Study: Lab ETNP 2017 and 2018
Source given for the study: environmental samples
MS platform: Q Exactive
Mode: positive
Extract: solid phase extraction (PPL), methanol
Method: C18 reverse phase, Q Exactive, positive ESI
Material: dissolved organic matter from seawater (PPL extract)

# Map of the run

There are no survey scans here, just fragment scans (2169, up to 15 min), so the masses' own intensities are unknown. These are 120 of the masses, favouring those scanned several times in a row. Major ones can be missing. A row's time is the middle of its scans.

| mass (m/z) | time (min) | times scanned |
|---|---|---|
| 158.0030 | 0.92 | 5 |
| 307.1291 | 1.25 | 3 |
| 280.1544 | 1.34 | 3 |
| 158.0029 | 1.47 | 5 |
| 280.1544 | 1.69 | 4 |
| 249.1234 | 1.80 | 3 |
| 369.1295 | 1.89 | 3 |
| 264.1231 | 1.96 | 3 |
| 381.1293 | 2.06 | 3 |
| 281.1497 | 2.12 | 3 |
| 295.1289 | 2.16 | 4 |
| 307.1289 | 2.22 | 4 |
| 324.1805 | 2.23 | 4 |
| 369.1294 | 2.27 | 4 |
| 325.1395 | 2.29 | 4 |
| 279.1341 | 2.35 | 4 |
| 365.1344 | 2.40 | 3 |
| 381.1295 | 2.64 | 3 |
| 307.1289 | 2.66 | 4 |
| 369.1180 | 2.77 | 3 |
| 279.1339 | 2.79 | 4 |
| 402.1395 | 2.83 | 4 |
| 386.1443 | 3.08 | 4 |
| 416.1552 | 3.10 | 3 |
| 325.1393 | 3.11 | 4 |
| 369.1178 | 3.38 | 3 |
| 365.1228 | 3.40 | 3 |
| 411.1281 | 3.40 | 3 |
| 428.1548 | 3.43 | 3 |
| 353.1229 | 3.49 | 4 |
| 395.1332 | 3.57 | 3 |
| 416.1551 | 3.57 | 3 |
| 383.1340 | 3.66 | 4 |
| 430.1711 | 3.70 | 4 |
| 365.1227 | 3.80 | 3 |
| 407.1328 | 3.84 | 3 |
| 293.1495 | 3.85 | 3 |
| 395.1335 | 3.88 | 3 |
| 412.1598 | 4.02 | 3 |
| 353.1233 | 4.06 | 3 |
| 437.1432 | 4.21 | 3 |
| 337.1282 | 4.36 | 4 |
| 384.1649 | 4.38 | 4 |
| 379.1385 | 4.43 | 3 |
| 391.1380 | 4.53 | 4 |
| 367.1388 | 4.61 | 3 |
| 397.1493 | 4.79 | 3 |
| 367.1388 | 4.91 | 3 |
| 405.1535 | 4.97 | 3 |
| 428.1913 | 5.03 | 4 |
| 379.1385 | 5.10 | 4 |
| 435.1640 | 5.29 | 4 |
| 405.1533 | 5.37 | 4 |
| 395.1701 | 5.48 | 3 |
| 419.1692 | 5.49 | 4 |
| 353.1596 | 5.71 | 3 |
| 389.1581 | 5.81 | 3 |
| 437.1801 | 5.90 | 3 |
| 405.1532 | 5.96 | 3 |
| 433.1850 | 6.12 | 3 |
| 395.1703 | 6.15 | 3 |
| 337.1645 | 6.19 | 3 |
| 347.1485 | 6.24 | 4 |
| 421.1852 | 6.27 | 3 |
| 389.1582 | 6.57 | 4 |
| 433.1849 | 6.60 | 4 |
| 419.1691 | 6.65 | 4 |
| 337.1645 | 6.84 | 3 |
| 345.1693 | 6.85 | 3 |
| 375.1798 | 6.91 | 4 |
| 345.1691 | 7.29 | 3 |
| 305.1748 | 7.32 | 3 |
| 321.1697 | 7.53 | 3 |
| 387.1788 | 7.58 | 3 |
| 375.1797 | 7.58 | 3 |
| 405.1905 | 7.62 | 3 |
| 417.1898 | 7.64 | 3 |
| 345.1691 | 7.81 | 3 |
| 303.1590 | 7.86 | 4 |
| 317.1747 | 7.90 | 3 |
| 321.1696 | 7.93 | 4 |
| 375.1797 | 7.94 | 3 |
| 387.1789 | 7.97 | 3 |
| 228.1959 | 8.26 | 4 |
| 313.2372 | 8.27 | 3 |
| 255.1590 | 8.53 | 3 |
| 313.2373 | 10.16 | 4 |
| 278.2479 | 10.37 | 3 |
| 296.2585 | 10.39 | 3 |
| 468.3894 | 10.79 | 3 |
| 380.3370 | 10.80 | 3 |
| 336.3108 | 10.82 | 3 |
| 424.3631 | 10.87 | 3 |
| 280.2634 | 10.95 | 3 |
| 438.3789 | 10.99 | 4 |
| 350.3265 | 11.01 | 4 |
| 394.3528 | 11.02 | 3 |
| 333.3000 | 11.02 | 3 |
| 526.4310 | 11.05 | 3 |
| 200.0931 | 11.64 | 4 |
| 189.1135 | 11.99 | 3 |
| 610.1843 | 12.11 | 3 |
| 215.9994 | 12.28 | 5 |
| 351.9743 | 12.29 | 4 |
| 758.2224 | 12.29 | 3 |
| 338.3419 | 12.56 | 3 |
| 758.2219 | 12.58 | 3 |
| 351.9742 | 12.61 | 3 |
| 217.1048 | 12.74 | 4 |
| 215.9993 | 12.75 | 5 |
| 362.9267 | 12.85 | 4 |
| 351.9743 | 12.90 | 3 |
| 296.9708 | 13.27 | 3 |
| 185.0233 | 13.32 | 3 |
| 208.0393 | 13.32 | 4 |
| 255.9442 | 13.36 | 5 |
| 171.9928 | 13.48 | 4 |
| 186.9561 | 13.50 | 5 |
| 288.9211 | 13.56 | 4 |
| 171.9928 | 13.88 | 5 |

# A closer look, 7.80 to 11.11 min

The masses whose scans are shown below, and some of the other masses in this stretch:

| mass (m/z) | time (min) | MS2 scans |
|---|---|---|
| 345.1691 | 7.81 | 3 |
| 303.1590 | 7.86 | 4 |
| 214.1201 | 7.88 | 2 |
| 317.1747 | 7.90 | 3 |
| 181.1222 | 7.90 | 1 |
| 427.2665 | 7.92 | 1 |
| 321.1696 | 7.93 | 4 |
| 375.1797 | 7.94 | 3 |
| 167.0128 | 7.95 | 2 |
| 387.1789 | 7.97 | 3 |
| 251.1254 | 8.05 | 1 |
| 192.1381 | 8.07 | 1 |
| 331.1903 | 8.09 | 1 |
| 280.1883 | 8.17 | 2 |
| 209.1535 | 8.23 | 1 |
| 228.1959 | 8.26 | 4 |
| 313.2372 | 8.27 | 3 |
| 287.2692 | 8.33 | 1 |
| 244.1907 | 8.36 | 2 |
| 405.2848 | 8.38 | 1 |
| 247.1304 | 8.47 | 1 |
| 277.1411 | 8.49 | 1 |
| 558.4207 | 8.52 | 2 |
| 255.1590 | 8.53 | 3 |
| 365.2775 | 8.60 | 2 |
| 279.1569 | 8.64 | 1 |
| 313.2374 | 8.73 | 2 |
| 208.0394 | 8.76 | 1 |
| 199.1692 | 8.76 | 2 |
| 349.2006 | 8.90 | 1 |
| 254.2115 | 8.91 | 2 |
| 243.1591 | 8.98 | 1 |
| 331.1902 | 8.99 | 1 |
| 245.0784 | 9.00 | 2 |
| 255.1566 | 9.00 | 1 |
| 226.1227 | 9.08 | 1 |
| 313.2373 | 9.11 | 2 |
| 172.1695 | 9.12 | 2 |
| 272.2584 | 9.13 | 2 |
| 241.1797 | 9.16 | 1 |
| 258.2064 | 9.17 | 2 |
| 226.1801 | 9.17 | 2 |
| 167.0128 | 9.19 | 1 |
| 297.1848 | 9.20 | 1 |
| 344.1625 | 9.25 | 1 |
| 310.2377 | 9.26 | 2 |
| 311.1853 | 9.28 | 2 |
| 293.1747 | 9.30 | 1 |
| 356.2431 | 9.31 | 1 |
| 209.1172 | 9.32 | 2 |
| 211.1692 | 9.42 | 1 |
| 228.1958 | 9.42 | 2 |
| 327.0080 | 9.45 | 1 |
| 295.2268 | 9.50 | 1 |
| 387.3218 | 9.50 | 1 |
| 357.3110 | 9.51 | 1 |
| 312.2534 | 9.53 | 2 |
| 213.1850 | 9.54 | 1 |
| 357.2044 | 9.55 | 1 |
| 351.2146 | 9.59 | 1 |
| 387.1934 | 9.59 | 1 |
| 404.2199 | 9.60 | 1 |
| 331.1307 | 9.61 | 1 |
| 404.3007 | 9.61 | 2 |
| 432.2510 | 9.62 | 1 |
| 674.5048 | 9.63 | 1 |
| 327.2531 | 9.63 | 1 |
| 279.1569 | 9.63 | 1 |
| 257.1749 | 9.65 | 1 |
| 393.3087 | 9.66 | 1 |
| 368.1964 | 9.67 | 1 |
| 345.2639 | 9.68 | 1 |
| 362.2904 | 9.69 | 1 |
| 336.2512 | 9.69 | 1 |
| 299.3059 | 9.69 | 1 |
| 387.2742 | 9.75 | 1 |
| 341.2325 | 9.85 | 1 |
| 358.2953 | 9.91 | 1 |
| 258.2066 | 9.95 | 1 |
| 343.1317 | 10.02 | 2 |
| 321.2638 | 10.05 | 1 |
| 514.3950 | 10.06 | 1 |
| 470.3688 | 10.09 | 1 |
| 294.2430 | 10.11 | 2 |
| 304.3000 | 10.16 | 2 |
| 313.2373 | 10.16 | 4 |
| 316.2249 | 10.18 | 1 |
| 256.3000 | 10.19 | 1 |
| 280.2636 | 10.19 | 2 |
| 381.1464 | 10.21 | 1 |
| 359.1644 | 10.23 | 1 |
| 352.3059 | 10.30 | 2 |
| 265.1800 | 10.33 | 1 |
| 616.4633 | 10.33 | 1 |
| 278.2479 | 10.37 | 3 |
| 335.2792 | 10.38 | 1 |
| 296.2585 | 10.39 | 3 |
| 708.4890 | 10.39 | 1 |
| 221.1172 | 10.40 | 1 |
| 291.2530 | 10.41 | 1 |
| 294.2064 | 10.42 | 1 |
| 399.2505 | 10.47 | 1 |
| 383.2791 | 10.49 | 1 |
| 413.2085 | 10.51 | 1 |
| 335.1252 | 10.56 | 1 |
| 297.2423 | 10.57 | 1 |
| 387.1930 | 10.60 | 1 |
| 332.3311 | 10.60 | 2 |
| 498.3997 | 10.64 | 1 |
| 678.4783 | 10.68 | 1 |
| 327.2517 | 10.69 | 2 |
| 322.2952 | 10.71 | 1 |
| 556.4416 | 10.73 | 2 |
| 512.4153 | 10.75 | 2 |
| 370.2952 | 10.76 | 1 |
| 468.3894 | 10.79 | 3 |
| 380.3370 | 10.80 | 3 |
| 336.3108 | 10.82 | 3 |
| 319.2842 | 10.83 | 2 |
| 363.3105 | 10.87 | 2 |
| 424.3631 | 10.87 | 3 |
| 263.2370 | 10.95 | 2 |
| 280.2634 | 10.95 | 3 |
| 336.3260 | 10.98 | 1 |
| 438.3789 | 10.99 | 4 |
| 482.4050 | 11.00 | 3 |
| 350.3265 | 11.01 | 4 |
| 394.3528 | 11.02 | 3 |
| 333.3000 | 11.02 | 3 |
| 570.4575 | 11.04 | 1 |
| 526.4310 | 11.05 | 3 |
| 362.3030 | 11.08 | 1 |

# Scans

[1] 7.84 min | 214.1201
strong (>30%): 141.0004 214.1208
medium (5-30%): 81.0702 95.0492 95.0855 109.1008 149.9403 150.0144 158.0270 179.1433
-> Ion formula C12H17NNaO+; adduct and structure open. Another ion of the same compound would help confirm this.

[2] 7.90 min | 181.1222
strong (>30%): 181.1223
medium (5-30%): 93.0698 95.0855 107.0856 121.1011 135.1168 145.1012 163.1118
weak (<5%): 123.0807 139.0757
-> [M+H]+ of C11H16O2, probably Dihydroactinidiolide, CC1(C)CCCC2(C)OC(=O)C=C12.
Annotated peaks:
  m/z 93.0698 C7H9+ loss of C4H8O2
  m/z 95.0855 C7H11+ loss of C4H6O2
  m/z 107.0856 C8H11+ loss of C3H6O2
  m/z 121.1011 C9H13+ loss of C2H4O2
  m/z 123.0807 C8H11O+ loss of C3H6O
  m/z 135.1168 C10H15+ loss of CH2O2
  m/z 139.0757 C8H11O2+ loss of C3H6
  m/z 145.1012 C11H13+ loss of 2 H2O
  m/z 163.1118 C11H15O+ loss of H2O
  m/z 181.1223 C11H17O2+ precursor
Chance of each structure for C11H16O2 [M+H]+:
  Dihydroactinidiolide, CC1(C)CCCC2(C)OC(=O)C=C12 (0.82)
  something else (0.18)

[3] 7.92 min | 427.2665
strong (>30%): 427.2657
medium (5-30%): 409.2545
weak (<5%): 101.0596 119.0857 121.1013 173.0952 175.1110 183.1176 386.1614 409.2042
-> Ion formula C21H40NaO7+; adduct and structure open. Another ion of the same compound would help confirm this.

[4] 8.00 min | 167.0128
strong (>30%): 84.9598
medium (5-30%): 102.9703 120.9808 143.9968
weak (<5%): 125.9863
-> Likely inorganic or metal-containing ion.

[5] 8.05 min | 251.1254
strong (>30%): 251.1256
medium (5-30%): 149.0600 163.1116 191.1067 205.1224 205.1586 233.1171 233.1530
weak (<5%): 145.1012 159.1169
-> C12H20NaO4+; most likely C12H20O4 as [M+Na]+. No structure assigned.
Annotated peaks:
  m/z 145.1012 C11H13+
  m/z 149.0600 C9H9O2+
  m/z 159.1169 C12H15+
  m/z 163.1116 C11H15O+
  m/z 191.1067 C12H15O2+
  m/z 251.1256 C12H20NaO4+ precursor

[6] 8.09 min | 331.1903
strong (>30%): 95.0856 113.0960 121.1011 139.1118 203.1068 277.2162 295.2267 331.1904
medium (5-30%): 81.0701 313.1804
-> Ion formula C20H27O4+; adduct and structure open.
Annotated peaks:
  m/z 81.0701 C6H9+
  m/z 95.0856 C7H11+
  m/z 113.0960 C7H13O+
  m/z 121.1011 C9H13+
  m/z 139.1118 C9H15O+ loss of C11H12O3
  m/z 203.1068 C13H15O2+ loss of C7H12O2
  m/z 313.1804 C20H25O3+ loss of H2O
  m/z 331.1904 C20H27O4+ precursor

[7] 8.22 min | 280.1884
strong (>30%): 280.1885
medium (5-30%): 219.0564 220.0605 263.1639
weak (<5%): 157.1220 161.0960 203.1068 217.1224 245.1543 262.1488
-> Ion formula C14H27NNaO3+; adduct and structure open. Another ion of the same compound would help confirm this.

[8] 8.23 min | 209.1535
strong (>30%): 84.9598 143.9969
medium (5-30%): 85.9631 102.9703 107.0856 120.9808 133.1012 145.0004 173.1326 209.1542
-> Ion formula C13H21O2+; adduct and structure open. A better scan would help confirm this. Some main peaks are unassigned, so the spectrum may be mixed.

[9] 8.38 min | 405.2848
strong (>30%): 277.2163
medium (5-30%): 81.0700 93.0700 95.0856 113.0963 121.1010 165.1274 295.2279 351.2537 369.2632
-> Tentatively the lipid MG 18:1;O3 (C21H40O7, [M+H]+).
Annotated peaks:
  m/z 81.0700 C6H9+
  m/z 93.0700 C7H9+
  m/z 95.0856 C7H11+
  m/z 113.0963 C7H13O+
  m/z 121.1010 C9H13+
  m/z 165.1274 C11H17O+
  m/z 277.2163 C18H29O2+
  m/z 295.2279 C18H31O3+
  m/z 351.2537 C21H35O4+ loss of 3 H2O
  m/z 369.2632 C21H37O5+ loss of 2 H2O

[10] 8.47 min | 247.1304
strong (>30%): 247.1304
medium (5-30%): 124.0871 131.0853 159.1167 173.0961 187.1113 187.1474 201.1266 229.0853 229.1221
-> Best ion formula, uncertain: C13H20NaO3+.

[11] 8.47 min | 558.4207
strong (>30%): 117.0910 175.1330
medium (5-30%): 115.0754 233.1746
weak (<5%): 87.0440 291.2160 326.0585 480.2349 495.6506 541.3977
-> [M+NH4]+ of C27H56O10; best candidate, uncertain: PPG (9), CC(O)COC(C)COC(C)COC(C)COC(C)COC(C)COC(C)COC(C)COC(C)CO.
Annotated peaks:
  m/z 87.0440 C4H7O2+
  m/z 115.0754 C6H11O2+
  m/z 117.0910 C6H13O2+
  m/z 175.1330 C9H19O3+
  m/z 233.1746 C12H25O4+
  m/z 291.2160 C15H31O5+
Chance of each structure for C27H56O10 [M+NH4]+:
  PPG (9), CC(O)COC(C)COC(C)COC(C)COC(C)COC(C)COC(C)COC(C)COC(C)CO (0.67)
  something else (0.33)

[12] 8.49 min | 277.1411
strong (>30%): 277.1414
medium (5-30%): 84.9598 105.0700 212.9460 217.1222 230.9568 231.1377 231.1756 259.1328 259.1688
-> Ion formula C14H22NaO4+; adduct and structure open. Another ion of the same compound would help confirm this.
Annotated peaks:
  m/z 105.0700 C8H9+ loss of C6H13NaO4
  m/z 217.1222 C14H17O2+
  m/z 277.1414 C14H22NaO4+ precursor

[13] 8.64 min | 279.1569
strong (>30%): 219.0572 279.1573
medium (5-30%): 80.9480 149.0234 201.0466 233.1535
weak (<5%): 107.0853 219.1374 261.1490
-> Ion formula C14H24NaO4+; adduct and structure open. Another ion of the same compound would help confirm this.

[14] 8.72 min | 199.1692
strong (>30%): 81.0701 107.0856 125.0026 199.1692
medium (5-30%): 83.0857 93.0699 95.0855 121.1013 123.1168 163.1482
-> C12H23O2+; most likely C12H22O2 as [M+H]+. No structure assigned.
Annotated peaks:
  m/z 81.0701 C6H9+ loss of C6H14O2
  m/z 83.0857 C6H11+ loss of C6H12O2
  m/z 93.0699 C7H9+
  m/z 95.0855 C7H11+ loss of C5H12O2
  m/z 107.0856 C8H11+
  m/z 121.1013 C9H13+
  m/z 123.1168 C9H15+ loss of C3H8O2
  m/z 163.1482 C12H19+ loss of 2 H2O
  m/z 199.1692 C12H23O2+ precursor

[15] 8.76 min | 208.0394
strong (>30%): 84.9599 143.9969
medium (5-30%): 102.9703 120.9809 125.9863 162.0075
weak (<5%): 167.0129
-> Probably not a sample metabolite as such: calcium adduct ion, CaC7H10N3O2+.

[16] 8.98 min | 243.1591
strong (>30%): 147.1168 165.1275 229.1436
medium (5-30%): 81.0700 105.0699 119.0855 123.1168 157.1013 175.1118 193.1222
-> Tentatively the lipid FA 12:2;O2 methyl ester (C13H22O4, [M+H]+).
Annotated peaks:
  m/z 81.0700 C6H9+ loss of C7H14O4
  m/z 105.0699 C8H9+
  m/z 119.0855 C9H11+
  m/z 123.1168 C9H15+ loss of C4H8O4
  m/z 147.1168 C11H15+
  m/z 157.1013 C12H13+
  m/z 165.1275 C11H17O+ loss of C2H6O3
  m/z 175.1118 C12H15O+
  m/z 193.1222 C12H17O2+
  m/z 229.1436 C12H21O4+ loss of CH2

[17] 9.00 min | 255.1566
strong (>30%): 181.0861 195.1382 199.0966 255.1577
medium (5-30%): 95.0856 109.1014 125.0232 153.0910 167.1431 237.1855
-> Best ion formula, uncertain: C12H24NaO4+. A better scan would help confirm this.

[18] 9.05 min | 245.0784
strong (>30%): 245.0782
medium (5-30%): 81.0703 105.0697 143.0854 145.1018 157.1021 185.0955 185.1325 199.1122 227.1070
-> Best ion formula, uncertain: C12H14NaO4+.

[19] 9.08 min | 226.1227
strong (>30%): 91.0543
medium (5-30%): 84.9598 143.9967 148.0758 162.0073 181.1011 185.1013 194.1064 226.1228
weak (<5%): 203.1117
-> Best ion formula, uncertain: C15H16NO+.
Annotated peaks:
  m/z 91.0543 C7H7+ loss of C8H9NO
  m/z 148.0758 C9H10NO+ loss of C6H6
  m/z 181.1011 C14H13+ loss of CH3NO
  m/z 226.1228 C15H16NO+ precursor

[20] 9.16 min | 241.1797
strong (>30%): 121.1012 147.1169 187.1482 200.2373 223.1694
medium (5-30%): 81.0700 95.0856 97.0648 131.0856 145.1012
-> Tentatively the lipid FA 14:2;O (C14H24O3, [M+H]+).
Annotated peaks:
  m/z 81.0700 C6H9+ loss of C8H16O3
  m/z 95.0856 C7H11+ loss of C7H14O3
  m/z 97.0648 C6H9O+ loss of C8H16O2
  m/z 121.1012 C9H13+ loss of C5H12O3
  m/z 131.0856 C10H11+
  m/z 145.1012 C11H13+
  m/z 147.1169 C11H15+
  m/z 187.1482 C14H19+ loss of 3 H2O
  m/z 223.1694 C14H23O2+ loss of H2O

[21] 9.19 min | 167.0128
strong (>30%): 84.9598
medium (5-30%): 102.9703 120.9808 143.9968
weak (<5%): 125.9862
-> Likely inorganic or metal-containing ion.

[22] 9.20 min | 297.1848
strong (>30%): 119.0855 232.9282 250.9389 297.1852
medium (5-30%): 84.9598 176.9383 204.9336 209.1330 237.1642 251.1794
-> Ion formula C20H25O2+; adduct and structure open.

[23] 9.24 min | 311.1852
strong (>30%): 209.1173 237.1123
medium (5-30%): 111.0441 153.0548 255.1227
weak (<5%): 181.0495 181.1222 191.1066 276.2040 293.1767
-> C17H27O5+; most likely C17H26O5 as [M+H]+. No structure assigned.
Annotated peaks:
  m/z 111.0441 C6H7O2+
  m/z 153.0548 C8H9O3+ loss of C9H18O2
  m/z 181.0495 C9H9O4+ loss of C8H18O
  m/z 191.1066 C12H15O2+ loss of C5H12O3
  m/z 209.1173 C12H17O3+ loss of C5H10O2
  m/z 237.1123 C13H17O4+ loss of C4H10O
  m/z 255.1227 C13H19O5+ loss of C4H8

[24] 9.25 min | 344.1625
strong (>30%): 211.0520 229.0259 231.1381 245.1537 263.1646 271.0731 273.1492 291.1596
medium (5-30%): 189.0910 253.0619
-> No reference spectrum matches. No confident formula.

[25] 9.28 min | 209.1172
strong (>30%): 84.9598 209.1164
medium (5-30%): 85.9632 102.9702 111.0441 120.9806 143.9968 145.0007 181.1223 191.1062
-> Ion formula C12H17O3+; adduct and structure open. A better scan would help confirm this.

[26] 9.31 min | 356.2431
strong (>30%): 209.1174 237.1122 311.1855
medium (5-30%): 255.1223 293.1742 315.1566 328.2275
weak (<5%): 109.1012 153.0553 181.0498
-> C19H34NO5+; most likely C19H30O5 as [M+NH4]+. No structure assigned.
Annotated peaks:
  m/z 153.0553 C8H9O3+
  m/z 209.1174 C12H17O3+ loss of C7H17NO2
  m/z 255.1223 C13H19O5+ loss of C6H15N
  m/z 293.1742 C17H25O4+
  m/z 311.1855 C17H27O5+ loss of C2H7N

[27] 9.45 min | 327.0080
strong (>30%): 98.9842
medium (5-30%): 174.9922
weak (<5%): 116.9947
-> Best ion formula, uncertain: C9H19Cl3O4P+.
Chance of each structure for C9H18Cl3O4P [M+H]+:
  Tris(2-chloropropyl) phosphate, CC(Cl)COP(=O)(OCC(C)Cl)OCC(C)Cl (0.38)
  Tris(1-chloro-2-propyl)phosphate, CC(CCl)OP(=O)(OC(C)CCl)OC(C)CCl (0.17)
  bis(1-chloropropan-2-yl) 2-chloropropyl phosphate, CC(Cl)COP(=O)(OC(C)CCl)OC(C)CCl (0.06)
  1-chloropropan-2-yl bis(2-chloropropyl) phosphate, CC(Cl)COP(=O)(OCC(C)Cl)OC(C)CCl (0.04)
  Tris(3-chloropropyl) phosphate, O=P(OCCCCl)(OCCCCl)OCCCCl (0.04)
  something else (0.31)

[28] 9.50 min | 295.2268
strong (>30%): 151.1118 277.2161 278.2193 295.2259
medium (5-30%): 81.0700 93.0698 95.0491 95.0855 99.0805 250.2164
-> Tentatively the lipid FA 18:3;O (C18H30O3, [M+H]+).
Annotated peaks:
  m/z 81.0700 C6H9+
  m/z 93.0698 C7H9+
  m/z 95.0491 C6H7O+
  m/z 95.0855 C7H11+
  m/z 99.0805 C6H11O+ loss of C12H20O2
  m/z 151.1118 C10H15O+ loss of C8H16O2
  m/z 277.2161 C18H29O2+ loss of H2O
  m/z 295.2259 C18H31O3+ precursor

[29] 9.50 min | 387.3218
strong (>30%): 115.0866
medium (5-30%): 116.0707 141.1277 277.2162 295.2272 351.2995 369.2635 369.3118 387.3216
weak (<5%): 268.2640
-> [M+H]+ of C21H42N2O4; a weak lead is 3-hydroxyhexadecanoyl ornithine, CCCCCCCCCCCCCC(O)CC(=O)NC(CCCN)C(=O)O or something close to it.
Annotated peaks:
  m/z 115.0866 C5H11N2O+
  m/z 116.0707 C5H10NO2+
  m/z 141.1277 C9H17O+
  m/z 268.2640 C17H34NO+ loss of C4H9NO3
  m/z 277.2162 C18H29O2+
  m/z 295.2272 C18H31O3+
  m/z 369.3118 C21H41N2O3+ loss of H2O
  m/z 387.3216 C21H43N2O4+ precursor

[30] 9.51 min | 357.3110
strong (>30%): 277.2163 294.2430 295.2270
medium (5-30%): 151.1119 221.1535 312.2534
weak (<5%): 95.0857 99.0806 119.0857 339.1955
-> Best ion formula, uncertain: C20H41N2O3+. This spectrum alone may not be enough to confirm it. Some main peaks are unassigned, so the spectrum may be mixed.

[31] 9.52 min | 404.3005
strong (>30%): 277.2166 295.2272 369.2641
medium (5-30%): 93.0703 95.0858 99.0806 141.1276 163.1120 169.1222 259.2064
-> Tentatively the lipid MG 18:2;O2 (C21H38O6, [M+NH4]+).
Annotated peaks:
  m/z 93.0703 C7H9+
  m/z 95.0858 C7H11+
  m/z 99.0806 C6H11O+
  m/z 141.1276 C9H17O+
  m/z 163.1120 C11H15O+
  m/z 169.1222 C10H17O2+
  m/z 259.2064 C18H27O+
  m/z 277.2166 C18H29O2+
  m/z 295.2272 C18H31O3+
  m/z 369.2641 C21H37O5+ loss of H2O + NH3

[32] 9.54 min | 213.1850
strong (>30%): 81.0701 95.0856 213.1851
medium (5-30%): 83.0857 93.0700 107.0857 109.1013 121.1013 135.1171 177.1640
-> C13H25O2+; most likely C13H24O2 as [M+H]+. No structure assigned.
Annotated peaks:
  m/z 81.0701 C6H9+ loss of C7H16O2
  m/z 83.0857 C6H11+ loss of C7H14O2
  m/z 93.0700 C7H9+
  m/z 95.0856 C7H11+ loss of C6H14O2
  m/z 107.0857 C8H11+
  m/z 109.1013 C8H13+ loss of C5H12O2
  m/z 135.1171 C10H15+
  m/z 177.1640 C13H21+ loss of 2 H2O
  m/z 213.1851 C13H25O2+ precursor

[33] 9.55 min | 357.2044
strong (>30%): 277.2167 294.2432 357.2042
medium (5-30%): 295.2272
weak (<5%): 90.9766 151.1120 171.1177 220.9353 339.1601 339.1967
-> Best ion formula, uncertain: C20H30NaO4+. A better scan would help confirm this.

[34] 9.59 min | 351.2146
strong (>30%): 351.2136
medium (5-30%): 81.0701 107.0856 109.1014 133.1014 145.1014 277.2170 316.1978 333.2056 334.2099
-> Best ion formula, uncertain: C18H32NaO5+. Another ion of the same compound would help confirm this.
Annotated peaks:
  m/z 81.0701 C6H9+
  m/z 107.0856 C8H11+
  m/z 109.1014 C8H13+
  m/z 133.1014 C10H13+
  m/z 145.1014 C11H13+
  m/z 277.2170 C18H29O2+
  m/z 351.2136 C18H32NaO5+ precursor

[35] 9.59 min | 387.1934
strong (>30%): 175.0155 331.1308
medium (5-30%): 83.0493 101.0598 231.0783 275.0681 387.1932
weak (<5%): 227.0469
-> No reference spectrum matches. Ranked ion formulas (unconfirmed): C19H32O6P+ 0.44. Losses from the precursor: C4H8 to 331.1308. Fragments with one fitting formula: 101.0598 C5H9O2+, 83.0493 C5H7O+.

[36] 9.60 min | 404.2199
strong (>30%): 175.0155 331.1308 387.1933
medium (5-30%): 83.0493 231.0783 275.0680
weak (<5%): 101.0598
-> Likely metal adduct ion.

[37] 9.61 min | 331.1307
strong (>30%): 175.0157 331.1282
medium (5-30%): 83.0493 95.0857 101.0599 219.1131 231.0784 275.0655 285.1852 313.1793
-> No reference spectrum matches. Ranked ion formulas (unconfirmed): C15H24O6P+ 0.41. Fragments with one fitting formula: 101.0599 C5H9O2+, 95.0857 C7H11+, 83.0493 C5H7O+.

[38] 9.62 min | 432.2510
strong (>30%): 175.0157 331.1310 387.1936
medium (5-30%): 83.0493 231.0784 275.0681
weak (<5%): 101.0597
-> Best ion formula, uncertain: C21H39NO6P+. Another ion of the same compound would help confirm this.
Annotated peaks:
  m/z 83.0493 C5H7O+
  m/z 175.0157 C6H8O4P+
  m/z 231.0784 C10H16O4P+
  m/z 275.0681 C11H16O6P+ loss of C10H23N
  m/z 331.1310 C15H24O6P+ loss of C6H15N
  m/z 387.1936 C19H32O6P+ loss of C2H7N

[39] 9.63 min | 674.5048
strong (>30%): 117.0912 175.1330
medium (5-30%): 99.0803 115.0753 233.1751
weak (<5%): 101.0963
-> [M+NH4]+ of C33H68O12, probably PPG (11), CC(O)COC(C)COC(C)COC(C)COC(C)COC(C)COC(C)COC(C)COC(C)COC(C)COC(C)CO.
Annotated peaks:
  m/z 99.0803 C6H11O+
  m/z 101.0963 C6H13O+
  m/z 115.0753 C6H11O2+
  m/z 117.0912 C6H13O2+
  m/z 175.1330 C9H19O3+
  m/z 233.1751 C12H25O4+
Chance of each structure for C33H68O12 [M+NH4]+:
  PPG (11), CC(O)COC(C)COC(C)COC(C)COC(C)COC(C)COC(C)COC(C)COC(C)COC(C)COC(C)CO (0.71)
  something else (0.29)

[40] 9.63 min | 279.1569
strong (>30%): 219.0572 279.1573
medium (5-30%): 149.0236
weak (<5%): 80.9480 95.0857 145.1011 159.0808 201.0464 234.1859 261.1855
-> Best ion formula, uncertain: C14H24NaO4+.

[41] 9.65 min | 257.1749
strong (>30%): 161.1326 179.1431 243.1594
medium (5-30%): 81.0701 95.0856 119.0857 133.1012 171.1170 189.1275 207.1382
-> Tentatively the lipid FA 13:2;O2 methyl ester (C14H24O4, [M+H]+).
Annotated peaks:
  m/z 81.0701 C6H9+ loss of C8H16O4
  m/z 95.0856 C7H11+ loss of C7H14O4
  m/z 119.0857 C9H11+
  m/z 133.1012 C10H13+
  m/z 161.1326 C12H17+
  m/z 171.1170 C13H15+
  m/z 179.1431 C12H19O+ loss of C2H6O3
  m/z 189.1275 C13H17O+
  m/z 207.1382 C13H19O2+
  m/z 243.1594 C13H23O4+ loss of CH2

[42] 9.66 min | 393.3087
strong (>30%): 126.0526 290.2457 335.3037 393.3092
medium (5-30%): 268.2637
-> [M+Na]+ of C21H42N2O3; probably Myristamidopropyl betaine, CCCCCCCCCCCCCC(=O)NCCC[N+](C)(C)CC(=O)[O-] or a near isomer. Class: Carboxylic acids and derivatives.
Annotated peaks:
  m/z 126.0526 C4H9NNaO2+
  m/z 268.2637 C17H34NO+ loss of C4H8NNaO2
  m/z 290.2457 C17H33NNaO+ loss of C4H9NO2
  m/z 335.3037 C19H40N2NaO+ loss of C2H2O2
  m/z 393.3092 C21H42N2NaO3+ precursor

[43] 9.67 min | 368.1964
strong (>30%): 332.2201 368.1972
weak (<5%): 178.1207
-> Best ion formula, uncertain: C18H32ClNNaO3+.
Annotated peaks:
  m/z 178.1207 C9H17NNaO+ loss of C9H15ClO2
  m/z 332.2201 C18H31NNaO3+ loss of HCl
  m/z 368.1972 C18H32ClNNaO3+ precursor

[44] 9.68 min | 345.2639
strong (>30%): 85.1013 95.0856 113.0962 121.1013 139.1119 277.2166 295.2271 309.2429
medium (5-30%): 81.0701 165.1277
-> Tentatively the lipid FA 18:1;O3 methyl ester (C19H36O5, [M+H]+).
Annotated peaks:
  m/z 81.0701 C6H9+
  m/z 85.1013 C6H13+
  m/z 95.0856 C7H11+
  m/z 113.0962 C7H13O+
  m/z 121.1013 C9H13+
  m/z 139.1119 C9H15O+
  m/z 165.1277 C11H17O+
  m/z 277.2166 C18H29O2+
  m/z 295.2271 C18H31O3+
  m/z 309.2429 C19H33O3+ loss of 2 H2O

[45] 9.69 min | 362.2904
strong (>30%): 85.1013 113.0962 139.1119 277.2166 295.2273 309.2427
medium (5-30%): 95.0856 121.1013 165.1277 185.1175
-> Appears at about the same time as scan 44, and the two masses fit one molecule, C19H36O5, as [M+H]+ there and [M+NH4]+ here. Tentatively the lipid FA 18:1;O3 methyl ester (C19H36O5, [M+NH4]+).
Annotated peaks:
  m/z 85.1013 C6H13+
  m/z 95.0856 C7H11+
  m/z 113.0962 C7H13O+
  m/z 121.1013 C9H13+
  m/z 139.1119 C9H15O+
  m/z 165.1277 C11H17O+
  m/z 185.1175 C10H17O3+
  m/z 277.2166 C18H29O2+
  m/z 295.2273 C18H31O3+
  m/z 309.2427 C19H33O3+ loss of 2 H2O + NH3

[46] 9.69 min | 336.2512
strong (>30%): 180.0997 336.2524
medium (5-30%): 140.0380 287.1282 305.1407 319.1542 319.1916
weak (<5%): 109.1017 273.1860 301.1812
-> Best ion formula, uncertain: C18H35NNaO3+. A better scan would help confirm this.
Annotated peaks:
  m/z 109.1017 C8H13+
  m/z 180.0997 C8H15NNaO2+ loss of C10H20O
  m/z 336.2524 C18H35NNaO3+ precursor

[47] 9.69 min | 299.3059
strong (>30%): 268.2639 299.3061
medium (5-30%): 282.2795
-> [M+H]+ of C18H38N2O; a weak lead is N-[3-(methylamino)propyl]tetradecanamide, CCCCCCCCCCCCCC(=O)NCCCNC or something close to it.
Annotated peaks:
  m/z 268.2639 C17H34NO+ loss of CH5N
  m/z 282.2795 C18H36NO+ loss of NH3
  m/z 299.3061 C18H39N2O+ precursor

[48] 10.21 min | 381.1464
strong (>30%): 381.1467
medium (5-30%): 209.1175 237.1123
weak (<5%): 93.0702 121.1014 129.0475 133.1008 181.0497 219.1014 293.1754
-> Ion formula C24H22NaO3+; adduct and structure open. Another ion of the same compound would help confirm this.

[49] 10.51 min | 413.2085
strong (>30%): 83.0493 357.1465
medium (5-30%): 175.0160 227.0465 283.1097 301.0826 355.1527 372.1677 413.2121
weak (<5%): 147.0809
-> Best ion formula, uncertain: C21H34O6P+.
Annotated peaks:
  m/z 83.0493 C5H7O+
  m/z 147.0809 C10H11O+
  m/z 175.0160 C6H8O4P+
  m/z 227.0465 C10H12O4P+ loss of C11H22O2
  m/z 283.1097 C14H20O4P+ loss of C7H14O2
  m/z 357.1465 C17H26O6P+ loss of C4H8
  m/z 413.2121 C21H34O6P+ precursor

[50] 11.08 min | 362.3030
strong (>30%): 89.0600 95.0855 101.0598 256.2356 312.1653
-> Ion formula C21H41NNaO2+; adduct and structure open. Another ion of the same compound would help confirm this.

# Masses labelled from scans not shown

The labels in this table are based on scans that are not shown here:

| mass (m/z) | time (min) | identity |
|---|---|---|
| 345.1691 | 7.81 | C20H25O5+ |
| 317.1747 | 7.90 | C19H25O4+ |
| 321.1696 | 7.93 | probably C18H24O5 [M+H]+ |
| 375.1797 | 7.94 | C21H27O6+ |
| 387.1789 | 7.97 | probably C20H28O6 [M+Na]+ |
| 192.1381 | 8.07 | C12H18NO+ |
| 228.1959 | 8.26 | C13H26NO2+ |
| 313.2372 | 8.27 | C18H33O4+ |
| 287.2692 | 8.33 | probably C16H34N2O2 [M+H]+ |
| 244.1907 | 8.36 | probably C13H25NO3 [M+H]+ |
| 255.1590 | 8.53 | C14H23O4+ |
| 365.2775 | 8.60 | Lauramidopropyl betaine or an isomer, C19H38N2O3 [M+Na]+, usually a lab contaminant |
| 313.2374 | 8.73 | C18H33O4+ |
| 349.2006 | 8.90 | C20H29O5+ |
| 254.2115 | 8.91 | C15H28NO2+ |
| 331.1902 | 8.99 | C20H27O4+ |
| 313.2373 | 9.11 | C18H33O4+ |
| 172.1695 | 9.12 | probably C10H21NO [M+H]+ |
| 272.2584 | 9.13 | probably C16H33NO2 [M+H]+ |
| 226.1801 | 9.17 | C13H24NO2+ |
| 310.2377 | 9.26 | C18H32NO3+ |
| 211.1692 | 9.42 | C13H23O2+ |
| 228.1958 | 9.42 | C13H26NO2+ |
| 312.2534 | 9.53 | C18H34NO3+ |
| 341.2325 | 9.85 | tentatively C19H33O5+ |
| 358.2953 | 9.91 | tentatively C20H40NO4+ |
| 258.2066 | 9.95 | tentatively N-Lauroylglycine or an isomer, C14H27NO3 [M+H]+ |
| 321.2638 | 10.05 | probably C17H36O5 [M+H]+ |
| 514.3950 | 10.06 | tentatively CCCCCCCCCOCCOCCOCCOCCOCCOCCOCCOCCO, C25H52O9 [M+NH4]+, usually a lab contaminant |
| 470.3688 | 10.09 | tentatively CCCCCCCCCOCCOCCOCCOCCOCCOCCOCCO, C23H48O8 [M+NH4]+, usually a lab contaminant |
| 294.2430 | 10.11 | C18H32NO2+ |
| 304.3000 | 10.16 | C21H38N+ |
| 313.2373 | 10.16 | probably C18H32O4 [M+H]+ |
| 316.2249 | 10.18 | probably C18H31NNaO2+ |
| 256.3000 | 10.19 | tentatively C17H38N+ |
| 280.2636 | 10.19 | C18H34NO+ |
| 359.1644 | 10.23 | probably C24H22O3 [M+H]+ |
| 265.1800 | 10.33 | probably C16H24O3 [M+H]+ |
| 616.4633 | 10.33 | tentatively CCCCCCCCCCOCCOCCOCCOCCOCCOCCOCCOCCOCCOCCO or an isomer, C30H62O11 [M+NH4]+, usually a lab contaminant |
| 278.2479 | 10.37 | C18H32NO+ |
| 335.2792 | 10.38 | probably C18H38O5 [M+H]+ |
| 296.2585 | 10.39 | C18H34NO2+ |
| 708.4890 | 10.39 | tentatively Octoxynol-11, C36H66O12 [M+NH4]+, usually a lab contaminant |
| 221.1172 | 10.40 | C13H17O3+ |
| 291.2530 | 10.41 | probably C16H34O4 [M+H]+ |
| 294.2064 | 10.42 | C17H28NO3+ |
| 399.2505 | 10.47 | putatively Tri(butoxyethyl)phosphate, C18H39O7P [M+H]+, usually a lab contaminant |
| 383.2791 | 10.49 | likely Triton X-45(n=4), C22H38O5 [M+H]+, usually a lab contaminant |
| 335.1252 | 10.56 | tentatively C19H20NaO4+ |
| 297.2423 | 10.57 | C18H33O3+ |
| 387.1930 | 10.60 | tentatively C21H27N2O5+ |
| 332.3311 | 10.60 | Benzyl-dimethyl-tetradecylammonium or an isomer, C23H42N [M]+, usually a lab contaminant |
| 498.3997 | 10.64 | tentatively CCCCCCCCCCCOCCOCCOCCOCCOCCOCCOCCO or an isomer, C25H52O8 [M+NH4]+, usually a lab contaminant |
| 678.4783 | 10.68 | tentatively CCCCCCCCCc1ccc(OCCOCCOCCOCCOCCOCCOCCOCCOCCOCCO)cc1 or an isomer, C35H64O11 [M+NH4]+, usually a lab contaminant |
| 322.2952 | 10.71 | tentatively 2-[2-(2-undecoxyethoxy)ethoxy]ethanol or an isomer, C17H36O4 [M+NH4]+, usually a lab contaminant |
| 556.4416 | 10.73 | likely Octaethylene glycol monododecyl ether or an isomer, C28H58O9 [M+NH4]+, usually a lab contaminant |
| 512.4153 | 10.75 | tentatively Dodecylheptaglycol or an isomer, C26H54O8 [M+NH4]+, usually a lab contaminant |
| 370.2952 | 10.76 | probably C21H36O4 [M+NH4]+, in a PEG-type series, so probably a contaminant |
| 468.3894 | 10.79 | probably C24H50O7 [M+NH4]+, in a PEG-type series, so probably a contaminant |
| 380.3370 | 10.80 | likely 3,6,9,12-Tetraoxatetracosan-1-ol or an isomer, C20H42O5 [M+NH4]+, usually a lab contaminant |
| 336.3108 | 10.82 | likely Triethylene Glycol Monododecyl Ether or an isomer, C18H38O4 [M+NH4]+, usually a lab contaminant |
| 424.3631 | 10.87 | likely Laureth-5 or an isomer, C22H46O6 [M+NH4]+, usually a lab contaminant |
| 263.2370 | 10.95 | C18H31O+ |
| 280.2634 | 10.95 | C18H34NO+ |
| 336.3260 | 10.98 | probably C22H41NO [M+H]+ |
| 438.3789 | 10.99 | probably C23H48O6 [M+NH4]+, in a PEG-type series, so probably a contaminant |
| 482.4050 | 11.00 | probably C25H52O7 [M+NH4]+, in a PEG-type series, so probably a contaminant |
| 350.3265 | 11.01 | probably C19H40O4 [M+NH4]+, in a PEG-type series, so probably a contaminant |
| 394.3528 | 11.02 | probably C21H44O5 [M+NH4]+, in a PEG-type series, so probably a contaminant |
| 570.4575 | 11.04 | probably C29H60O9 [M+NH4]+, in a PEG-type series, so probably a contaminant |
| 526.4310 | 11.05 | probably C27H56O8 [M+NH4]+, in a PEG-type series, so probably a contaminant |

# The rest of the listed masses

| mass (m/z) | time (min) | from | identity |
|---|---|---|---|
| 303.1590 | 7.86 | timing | probably [M+H-H2O]+ of the molecule that gives 321.1696 (C18H24O5) |
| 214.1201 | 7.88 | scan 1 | probably C12H17NNaO+ |
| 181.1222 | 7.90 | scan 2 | likely Dihydroactinidiolide, C11H16O2 [M+H]+ |
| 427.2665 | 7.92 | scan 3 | probably C21H40NaO7+ |
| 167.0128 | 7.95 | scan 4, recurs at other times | probably an inorganic or metal-containing ion (perhaps background, or a peak's tail) |
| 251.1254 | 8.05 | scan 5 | probably C12H20O4 [M+Na]+ |
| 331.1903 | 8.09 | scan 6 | C20H27O4+ |
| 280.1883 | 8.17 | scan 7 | probably C14H27NNaO3+ |
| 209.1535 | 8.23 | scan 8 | probably C13H21O2+ (the spectrum may be mixed) |
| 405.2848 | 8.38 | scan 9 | tentatively MG 18:1;O3, C21H40O7 [M+H]+ |
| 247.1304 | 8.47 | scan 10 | tentatively C13H20NaO3+ |
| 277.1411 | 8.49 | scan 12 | probably C14H22NaO4+ |
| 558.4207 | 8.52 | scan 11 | tentatively PPG (9), C27H56O10 [M+NH4]+, usually a lab contaminant |
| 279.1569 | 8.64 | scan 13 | probably C14H24NaO4+ |
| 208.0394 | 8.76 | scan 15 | probably a calcium adduct ion |
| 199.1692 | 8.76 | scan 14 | probably C12H22O2 [M+H]+ |
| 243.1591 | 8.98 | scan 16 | tentatively FA 12:2;O2 methyl ester, C13H22O4 [M+H]+ |
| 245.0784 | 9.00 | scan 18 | tentatively C12H14NaO4+ |
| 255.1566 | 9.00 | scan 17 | tentatively C12H24NaO4+ |
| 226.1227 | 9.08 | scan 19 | tentatively C15H16NO+ |
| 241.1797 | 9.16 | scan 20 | tentatively FA 14:2;O, C14H24O3 [M+H]+ |
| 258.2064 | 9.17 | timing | probably [M+NH4]+ of the molecule that gives 241.1797 (tentatively FA 14:2;O) |
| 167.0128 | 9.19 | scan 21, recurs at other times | probably an inorganic or metal-containing ion (perhaps background, or a peak's tail) |
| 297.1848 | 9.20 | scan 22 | probably C20H25O2+ |
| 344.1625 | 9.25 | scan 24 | unlabelled |
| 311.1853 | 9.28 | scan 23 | probably C17H26O5 [M+H]+ |
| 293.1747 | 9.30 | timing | probably [M+H-H2O]+ of the molecule that gives 311.1853 (C17H26O5) |
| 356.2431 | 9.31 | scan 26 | probably C19H30O5 [M+NH4]+ |
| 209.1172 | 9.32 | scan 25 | probably C12H17O3+ |
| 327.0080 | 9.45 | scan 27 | tentatively C9H19Cl3O4P+ |
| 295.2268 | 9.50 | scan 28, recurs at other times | tentatively FA 18:3;O, C18H30O3 [M+H]+ (perhaps background, or a peak's tail) |
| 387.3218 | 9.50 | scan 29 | tentatively 3-hydroxyhexadecanoyl ornithine or an isomer, C21H42N2O4 [M+H]+ |
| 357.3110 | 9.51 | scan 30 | tentatively C20H41N2O3+ (the spectrum may be mixed) |
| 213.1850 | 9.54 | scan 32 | probably C13H24O2 [M+H]+ |
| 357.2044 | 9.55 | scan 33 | tentatively C20H30NaO4+ |
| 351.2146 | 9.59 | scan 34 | tentatively C18H32NaO5+ |
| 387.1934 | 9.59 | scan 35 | unlabelled |
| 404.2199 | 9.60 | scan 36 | probably a metal adduct ion |
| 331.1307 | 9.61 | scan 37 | unlabelled |
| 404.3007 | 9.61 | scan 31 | tentatively MG 18:2;O2, C21H38O6 [M+NH4]+ |
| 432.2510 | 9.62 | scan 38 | tentatively C21H39NO6P+ |
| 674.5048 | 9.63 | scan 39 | likely PPG (11), C33H68O12 [M+NH4]+, usually a lab contaminant |
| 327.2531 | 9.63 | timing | probably [M+H-H2O]+ of the molecule that gives 345.2639 (tentatively FA 18:1;O3 methyl ester) |
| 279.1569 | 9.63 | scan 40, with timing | probably [M+Na]+ of the molecule that gives 257.1749 (tentatively FA 13:2;O2 methyl ester) |
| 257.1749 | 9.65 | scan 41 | tentatively FA 13:2;O2 methyl ester, C14H24O4 [M+H]+ |
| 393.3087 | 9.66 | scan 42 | likely Myristamidopropyl betaine or an isomer, C21H42N2O3 [M+Na]+, usually a lab contaminant |
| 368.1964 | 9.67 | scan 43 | tentatively C18H32ClNNaO3+ |
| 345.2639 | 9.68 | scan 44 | tentatively FA 18:1;O3 methyl ester, C19H36O5 [M+H]+ |
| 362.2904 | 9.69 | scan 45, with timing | probably [M+NH4]+ of the molecule that gives 345.2639 (tentatively FA 18:1;O3 methyl ester) |
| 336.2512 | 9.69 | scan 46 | tentatively C18H35NNaO3+ |
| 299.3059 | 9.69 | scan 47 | tentatively N-[3-(methylamino)propyl]tetradecanamide or an isomer, C18H38N2O [M+H]+, usually a lab contaminant |
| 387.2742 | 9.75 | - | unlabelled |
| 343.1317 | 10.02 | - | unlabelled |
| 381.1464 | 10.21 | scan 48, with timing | probably [M+Na]+ of the molecule that gives 359.1644 (C24H22O3) |
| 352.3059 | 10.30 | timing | probably [M+NH4]+ of the molecule that gives 335.2792 (C18H38O5) |
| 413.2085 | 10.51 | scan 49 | tentatively C21H34O6P+ |
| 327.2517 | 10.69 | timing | probably [M+Na]+ of the molecule that gives 322.2952 (tentatively 2-[2-(2-undecoxyethoxy)ethoxy]ethanol or an isomer), usually a lab contaminant |
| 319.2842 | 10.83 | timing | probably [M+H]+ of the molecule that gives 336.3108 (likely Triethylene Glycol Monododecyl Ether or an isomer), usually a lab contaminant |
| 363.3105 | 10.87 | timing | probably [M+H]+ of the molecule that gives 380.3370 (likely 3,6,9,12-Tetraoxatetracosan-1-ol or an isomer), usually a lab contaminant |
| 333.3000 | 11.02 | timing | probably [M+H]+ of the molecule that gives 350.3265 (C19H40O4), in a PEG-type series, so probably a contaminant |
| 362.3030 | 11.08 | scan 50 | probably C21H41NNaO2+ |

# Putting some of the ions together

- At 7.93 min, 2 masses probably come from one molecule, C18H24O5: 321.1696 [M+H]+ and 303.1590 [M+H-H2O]+.
- At 9.16 min, 2 masses probably come from one molecule, tentatively FA 14:2;O (C14H24O3): 241.1797 [M+H]+ and 258.2064 [M+NH4]+.
- At 9.28 min, 2 masses probably come from one molecule, C17H26O5: 311.1853 [M+H]+ and 293.1747 [M+H-H2O]+.
- At 9.65 min, 2 masses probably come from one molecule, tentatively FA 13:2;O2 methyl ester (C14H24O4): 257.1749 [M+H]+ and 279.1569 [M+Na]+.
- At 9.68 min, 3 masses probably come from one molecule, tentatively FA 18:1;O3 methyl ester (C19H36O5): 345.2639 [M+H]+, 362.2904 [M+NH4]+ and 327.2531 [M+H-H2O]+.
- At 10.23 min, 2 masses probably come from one molecule, C24H22O3: 359.1644 [M+H]+ and 381.1464 [M+Na]+.
- At 10.38 min, 2 masses probably come from one molecule, C18H38O5: 335.2792 [M+H]+ and 352.3059 [M+NH4]+.
- At 10.71 min, 2 masses probably come from one molecule, tentatively 2-[2-(2-undecoxyethoxy)ethoxy]ethanol or an isomer (C17H36O4), usually a lab contaminant: 322.2952 [M+NH4]+ and 327.2517 [M+Na]+.
- At 10.80 min, 2 masses probably come from one molecule, likely 3,6,9,12-Tetraoxatetracosan-1-ol or an isomer (C20H42O5), usually a lab contaminant: 380.3370 [M+NH4]+ and 363.3105 [M+H]+.
- At 10.82 min, 2 masses probably come from one molecule, likely Triethylene Glycol Monododecyl Ether or an isomer (C18H38O4), usually a lab contaminant: 336.3108 [M+NH4]+ and 319.2842 [M+H]+.
- At 11.01 min, 2 masses probably come from one molecule, C19H40O4, in a PEG-type series, so probably a contaminant: 350.3265 [M+NH4]+ and 333.3000 [M+H]+.